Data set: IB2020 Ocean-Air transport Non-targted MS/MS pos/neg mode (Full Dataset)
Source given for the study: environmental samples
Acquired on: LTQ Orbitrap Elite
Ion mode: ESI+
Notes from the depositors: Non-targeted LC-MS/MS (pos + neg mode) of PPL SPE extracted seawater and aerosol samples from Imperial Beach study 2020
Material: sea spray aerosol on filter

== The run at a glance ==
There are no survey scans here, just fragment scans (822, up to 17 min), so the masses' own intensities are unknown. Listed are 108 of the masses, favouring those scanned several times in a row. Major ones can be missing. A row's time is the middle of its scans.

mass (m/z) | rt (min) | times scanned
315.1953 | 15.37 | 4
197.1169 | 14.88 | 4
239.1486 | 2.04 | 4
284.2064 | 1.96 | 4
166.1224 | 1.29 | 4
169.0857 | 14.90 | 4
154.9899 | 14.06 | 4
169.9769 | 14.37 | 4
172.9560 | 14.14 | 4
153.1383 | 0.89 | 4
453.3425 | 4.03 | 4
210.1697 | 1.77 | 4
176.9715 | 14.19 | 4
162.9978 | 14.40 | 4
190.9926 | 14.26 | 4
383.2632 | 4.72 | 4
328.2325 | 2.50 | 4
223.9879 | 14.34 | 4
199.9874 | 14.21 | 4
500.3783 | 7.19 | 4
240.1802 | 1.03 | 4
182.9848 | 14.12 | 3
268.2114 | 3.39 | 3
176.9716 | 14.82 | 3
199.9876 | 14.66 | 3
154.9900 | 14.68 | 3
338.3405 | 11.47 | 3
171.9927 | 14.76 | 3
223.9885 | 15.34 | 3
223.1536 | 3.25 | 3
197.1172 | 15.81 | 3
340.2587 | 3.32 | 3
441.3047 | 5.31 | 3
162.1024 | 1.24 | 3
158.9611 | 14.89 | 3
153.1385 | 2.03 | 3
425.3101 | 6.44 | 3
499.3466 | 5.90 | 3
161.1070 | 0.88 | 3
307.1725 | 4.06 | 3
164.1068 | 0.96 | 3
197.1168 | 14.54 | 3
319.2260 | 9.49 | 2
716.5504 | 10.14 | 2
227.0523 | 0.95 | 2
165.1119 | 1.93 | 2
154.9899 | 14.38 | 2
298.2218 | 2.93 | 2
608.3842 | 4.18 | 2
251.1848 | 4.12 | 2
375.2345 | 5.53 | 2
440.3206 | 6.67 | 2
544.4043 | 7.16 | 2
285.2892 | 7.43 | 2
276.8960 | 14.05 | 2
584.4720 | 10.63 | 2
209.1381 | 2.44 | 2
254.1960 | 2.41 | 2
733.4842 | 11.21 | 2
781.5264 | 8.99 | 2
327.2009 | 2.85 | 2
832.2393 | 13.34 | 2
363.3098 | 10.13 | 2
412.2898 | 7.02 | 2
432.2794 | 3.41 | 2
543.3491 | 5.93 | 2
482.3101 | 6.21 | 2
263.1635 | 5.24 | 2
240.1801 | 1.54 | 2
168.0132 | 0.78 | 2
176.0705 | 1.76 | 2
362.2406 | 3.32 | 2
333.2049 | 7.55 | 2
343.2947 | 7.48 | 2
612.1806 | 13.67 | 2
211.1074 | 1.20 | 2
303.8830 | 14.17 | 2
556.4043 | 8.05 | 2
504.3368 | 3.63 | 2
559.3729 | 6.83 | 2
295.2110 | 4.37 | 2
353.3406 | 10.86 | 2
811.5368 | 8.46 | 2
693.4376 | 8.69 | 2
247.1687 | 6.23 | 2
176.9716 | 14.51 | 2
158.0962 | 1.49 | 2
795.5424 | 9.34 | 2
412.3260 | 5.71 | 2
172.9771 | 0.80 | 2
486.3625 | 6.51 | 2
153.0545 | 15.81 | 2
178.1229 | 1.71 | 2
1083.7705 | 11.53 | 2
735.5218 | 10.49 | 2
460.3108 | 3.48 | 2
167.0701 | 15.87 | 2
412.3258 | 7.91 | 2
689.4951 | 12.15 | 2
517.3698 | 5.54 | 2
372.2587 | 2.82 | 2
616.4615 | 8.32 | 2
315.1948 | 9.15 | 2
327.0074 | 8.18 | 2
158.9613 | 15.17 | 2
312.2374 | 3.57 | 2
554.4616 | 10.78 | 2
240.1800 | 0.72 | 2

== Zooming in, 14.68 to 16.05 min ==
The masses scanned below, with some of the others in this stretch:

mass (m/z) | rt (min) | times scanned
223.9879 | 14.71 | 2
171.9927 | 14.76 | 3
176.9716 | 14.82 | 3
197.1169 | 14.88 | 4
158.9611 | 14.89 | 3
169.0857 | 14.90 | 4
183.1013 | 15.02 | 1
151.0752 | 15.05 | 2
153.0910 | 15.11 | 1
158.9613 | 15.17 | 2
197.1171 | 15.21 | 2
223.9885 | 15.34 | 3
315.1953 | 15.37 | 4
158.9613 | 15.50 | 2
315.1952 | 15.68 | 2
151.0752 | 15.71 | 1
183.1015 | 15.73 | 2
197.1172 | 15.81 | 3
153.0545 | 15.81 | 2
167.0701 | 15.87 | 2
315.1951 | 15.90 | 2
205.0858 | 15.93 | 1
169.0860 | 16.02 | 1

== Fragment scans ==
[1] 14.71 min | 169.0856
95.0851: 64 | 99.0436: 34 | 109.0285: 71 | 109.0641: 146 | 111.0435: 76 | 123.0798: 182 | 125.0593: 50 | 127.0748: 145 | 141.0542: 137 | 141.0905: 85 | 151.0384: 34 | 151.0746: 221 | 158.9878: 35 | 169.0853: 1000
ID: Likely formula C9H12O3 ([M+H]+, ion C9H13O3+).
Ranked candidates for C9H12O3 [M+H]+: 3-methyl-2-(3-oxobutyl)-2H-furan-5-one, CC(=O)CCC1OC(=O)C=C1C 0.11; 3,5-dimethyl-5-(2-oxopropyl)furan-2-one, CC(=O)CC1(C)C=C(C)C(=O)O1 0.04; 8-oxaspiro[4.5]decane-7,9-dione, O=C1CC2(CCCC2)CC(=O)O1 0.03; something else 0.82
Peak formulas, by exact mass: 95.0851 C7H11+ (C2H2O3 lost); 99.0436 C5H7O2+ (C4H6O lost); 109.0285 C6H5O2+ (C3H8O lost); 109.0641 C7H9O+ (C2H4O2 lost); 111.0435 C6H7O2+ (C3H6O lost); 123.0798 C8H11O+ (CH2O2 lost); 125.0593 C7H9O2+ (C2H4O lost); 127.0748 C7H11O2+ (C2H2O lost); 141.0542 C7H9O3+ (C2H4 lost); 141.0905 C8H13O2+ (CO lost); 151.0746 C9H11O2+ (H2O lost); 169.0853 C9H13O3+ (precursor)

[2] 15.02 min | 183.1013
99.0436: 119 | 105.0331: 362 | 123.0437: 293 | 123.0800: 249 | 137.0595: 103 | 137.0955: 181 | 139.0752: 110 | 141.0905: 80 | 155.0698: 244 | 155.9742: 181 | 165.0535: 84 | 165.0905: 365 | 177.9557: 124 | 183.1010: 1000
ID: Likely formula C10H14O3 ([M+H]+, ion C10H15O3+).
Peak formulas, by exact mass: 99.0436 C5H7O2+ (C5H8O lost); 105.0331 C7H5O+; 123.0437 C7H7O2+ (C3H8O lost); 123.0800 C8H11O+ (C2H4O2 lost); 137.0595 C8H9O2+ (C2H6O lost); 137.0955 C9H13O+ (CH2O2 lost); 139.0752 C8H11O2+ (C2H4O lost); 141.0905 C8H13O2+ (C2H2O lost); 155.0698 C8H11O3+ (C2H4 lost); 165.0905 C10H13O2+ (H2O lost); 183.1010 C10H15O3+ (precursor)

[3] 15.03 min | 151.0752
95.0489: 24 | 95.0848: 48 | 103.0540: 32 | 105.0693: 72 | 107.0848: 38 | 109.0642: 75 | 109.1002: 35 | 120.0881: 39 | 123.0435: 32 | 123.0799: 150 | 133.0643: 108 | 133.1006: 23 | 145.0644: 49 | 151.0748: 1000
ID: The ion is C9H11O2+.
Peak formulas, by exact mass: 95.0489 C6H7O+ (C3H4O lost); 95.0848 C7H11+ (C2O2 lost); 103.0540 C8H7+ (CH4O2 lost); 105.0693 C8H9+ (CH2O2 lost); 107.0848 C8H11+ (CO2 lost); 109.0642 C7H9O+ (C2H2O lost); 123.0435 C7H7O2+ (C2H4 lost); 123.0799 C8H11O+ (CO lost); 133.0643 C9H9O+ (H2O lost); 151.0748 C9H11O2+ (precursor)

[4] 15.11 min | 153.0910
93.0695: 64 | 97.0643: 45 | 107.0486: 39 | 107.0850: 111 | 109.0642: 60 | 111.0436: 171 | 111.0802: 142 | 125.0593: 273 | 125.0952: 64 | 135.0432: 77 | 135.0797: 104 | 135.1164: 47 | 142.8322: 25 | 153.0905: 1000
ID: The ion is C9H13O2+.
Peak formulas, by exact mass: 93.0695 C7H9+ (C2H4O2 lost); 97.0643 C6H9O+ (C3H4O lost); 107.0486 C7H7O+ (C2H6O lost); 107.0850 C8H11+ (CH2O2 lost); 109.0642 C7H9O+ (C2H4O lost); 111.0436 C6H7O2+ (C3H6 lost); 111.0802 C7H11O+ (C2H2O lost); 125.0593 C7H9O2+ (C2H4 lost); 125.0952 C8H13O+ (CO lost); 135.0797 C9H11O+ (H2O lost); 153.0905 C9H13O2+ (precursor)

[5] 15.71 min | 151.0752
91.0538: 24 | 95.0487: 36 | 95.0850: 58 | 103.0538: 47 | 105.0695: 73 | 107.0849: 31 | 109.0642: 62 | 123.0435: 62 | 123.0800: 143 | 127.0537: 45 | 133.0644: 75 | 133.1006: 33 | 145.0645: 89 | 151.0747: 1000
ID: The ion is C9H11O2+. Possibly formed in the source.
Peak formulas, by exact mass: 91.0538 C7H7+ (C2H4O2 lost); 95.0487 C6H7O+ (C3H4O lost); 95.0850 C7H11+ (C2O2 lost); 103.0538 C8H7+ (CH4O2 lost); 105.0695 C8H9+ (CH2O2 lost); 107.0849 C8H11+ (CO2 lost); 109.0642 C7H9O+ (C2H2O lost); 123.0435 C7H7O2+ (C2H4 lost); 123.0800 C8H11O+ (CO lost); 133.0644 C9H9O+ (H2O lost); 151.0747 C9H11O2+ (precursor)

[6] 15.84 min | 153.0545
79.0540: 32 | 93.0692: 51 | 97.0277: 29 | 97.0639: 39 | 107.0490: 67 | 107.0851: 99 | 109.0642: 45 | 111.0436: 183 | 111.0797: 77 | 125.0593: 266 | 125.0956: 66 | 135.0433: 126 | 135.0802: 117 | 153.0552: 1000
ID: The ion is C8H9O3+.
Peak formulas, by exact mass: 79.0540 C6H7+ (C2H2O3 lost); 97.0277 C5H5O2+ (C3H4O lost); 97.0639 C6H9O+ (C2O2 lost); 107.0490 C7H7O+ (CH2O2 lost); 109.0642 C7H9O+ (CO2 lost); 111.0436 C6H7O2+ (C2H2O lost); 125.0593 C7H9O2+ (CO lost); 135.0433 C8H7O2+ (H2O lost); 153.0552 C8H9O3+ (precursor)

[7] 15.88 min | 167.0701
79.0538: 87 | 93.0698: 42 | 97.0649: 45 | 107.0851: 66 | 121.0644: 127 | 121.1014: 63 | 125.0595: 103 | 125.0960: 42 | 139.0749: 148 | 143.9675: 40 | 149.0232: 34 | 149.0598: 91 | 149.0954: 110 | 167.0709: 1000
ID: The ion is C9H11O3+.
Peak formulas, by exact mass: 79.0538 C6H7+ (C3H4O3 lost); 93.0698 C7H9+ (C2H2O3 lost); 97.0649 C6H9O+ (C3H2O2 lost); 121.0644 C8H9O+ (CH2O2 lost); 125.0595 C7H9O2+ (C2H2O lost); 139.0749 C8H11O2+ (CO lost); 149.0598 C9H9O2+ (H2O lost); 167.0709 C9H11O3+ (precursor)

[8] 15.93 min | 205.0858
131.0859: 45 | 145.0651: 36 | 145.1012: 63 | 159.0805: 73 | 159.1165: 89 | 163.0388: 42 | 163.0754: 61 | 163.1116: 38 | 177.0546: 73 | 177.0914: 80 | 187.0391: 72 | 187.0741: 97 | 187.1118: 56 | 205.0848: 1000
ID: The ion is C12H13O3+.
Peak formulas, by exact mass: 131.0859 C10H11+ (C2H2O3 lost); 145.0651 C10H9O+ (C2H4O2 lost); 159.0805 C11H11O+ (CH2O2 lost); 163.0388 C9H7O3+ (C3H6 lost); 163.0754 C10H11O2+ (C2H2O lost); 177.0546 C10H9O3+ (C2H4 lost); 187.0741 C12H11O2+ (H2O lost); 205.0848 C12H13O3+ (precursor)

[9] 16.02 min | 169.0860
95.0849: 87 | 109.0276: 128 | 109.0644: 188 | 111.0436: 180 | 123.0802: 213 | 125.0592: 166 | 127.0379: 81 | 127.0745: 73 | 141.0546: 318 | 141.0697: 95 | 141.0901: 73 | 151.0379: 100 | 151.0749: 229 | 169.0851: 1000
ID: Likely formula C9H12O3 ([M+H]+, ion C9H13O3+).
Ranked candidates for C9H12O3 [M+H]+: 3-methyl-2-(3-oxobutyl)-2H-furan-5-one, CC(=O)CCC1OC(=O)C=C1C 0.10; 3,5-dimethyl-5-(2-oxopropyl)furan-2-one, CC(=O)CC1(C)C=C(C)C(=O)O1 0.04; 8-oxaspiro[4.5]decane-7,9-dione, O=C1CC2(CCCC2)CC(=O)O1 0.03; something else 0.83
Peak formulas, by exact mass: 95.0849 C7H11+ (C2H2O3 lost); 109.0276 C6H5O2+ (C3H8O lost); 109.0644 C7H9O+ (C2H4O2 lost); 111.0436 C6H7O2+ (C3H6O lost); 123.0802 C8H11O+ (CH2O2 lost); 125.0592 C7H9O2+ (C2H4O lost); 127.0379 C6H7O3+ (C3H6 lost); 127.0745 C7H11O2+ (C2H2O lost); 141.0546 C7H9O3+ (C2H4 lost); 141.0901 C8H13O2+ (CO lost); 151.0749 C9H11O2+ (H2O lost); 169.0851 C9H13O3+ (precursor)

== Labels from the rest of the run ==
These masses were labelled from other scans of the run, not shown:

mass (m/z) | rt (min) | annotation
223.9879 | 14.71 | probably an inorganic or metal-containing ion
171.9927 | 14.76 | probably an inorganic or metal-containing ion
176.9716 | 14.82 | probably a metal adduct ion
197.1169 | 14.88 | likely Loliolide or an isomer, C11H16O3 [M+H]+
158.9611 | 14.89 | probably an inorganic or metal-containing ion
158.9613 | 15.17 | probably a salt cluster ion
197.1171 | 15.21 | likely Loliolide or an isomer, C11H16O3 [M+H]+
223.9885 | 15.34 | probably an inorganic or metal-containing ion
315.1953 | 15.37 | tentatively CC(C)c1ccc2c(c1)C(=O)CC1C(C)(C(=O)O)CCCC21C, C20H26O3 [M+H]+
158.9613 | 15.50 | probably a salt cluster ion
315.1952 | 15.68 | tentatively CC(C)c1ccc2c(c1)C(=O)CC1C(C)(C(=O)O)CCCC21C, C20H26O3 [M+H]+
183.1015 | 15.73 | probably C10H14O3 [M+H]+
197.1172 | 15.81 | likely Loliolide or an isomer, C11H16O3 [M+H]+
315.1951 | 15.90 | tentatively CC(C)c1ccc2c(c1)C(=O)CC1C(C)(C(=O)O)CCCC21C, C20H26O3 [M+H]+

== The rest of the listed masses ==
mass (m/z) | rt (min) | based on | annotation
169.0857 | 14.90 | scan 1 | probably C9H12O3 [M+H]+
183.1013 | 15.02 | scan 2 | probably C10H14O3 [M+H]+
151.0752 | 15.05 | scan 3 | C9H11O2+
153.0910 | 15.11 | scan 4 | C9H13O2+
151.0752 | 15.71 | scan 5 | C9H11O2+
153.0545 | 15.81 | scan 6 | C8H9O3+
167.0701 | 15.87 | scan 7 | C9H11O3+
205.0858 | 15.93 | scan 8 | C12H13O3+
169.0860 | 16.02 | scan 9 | probably C9H12O3 [M+H]+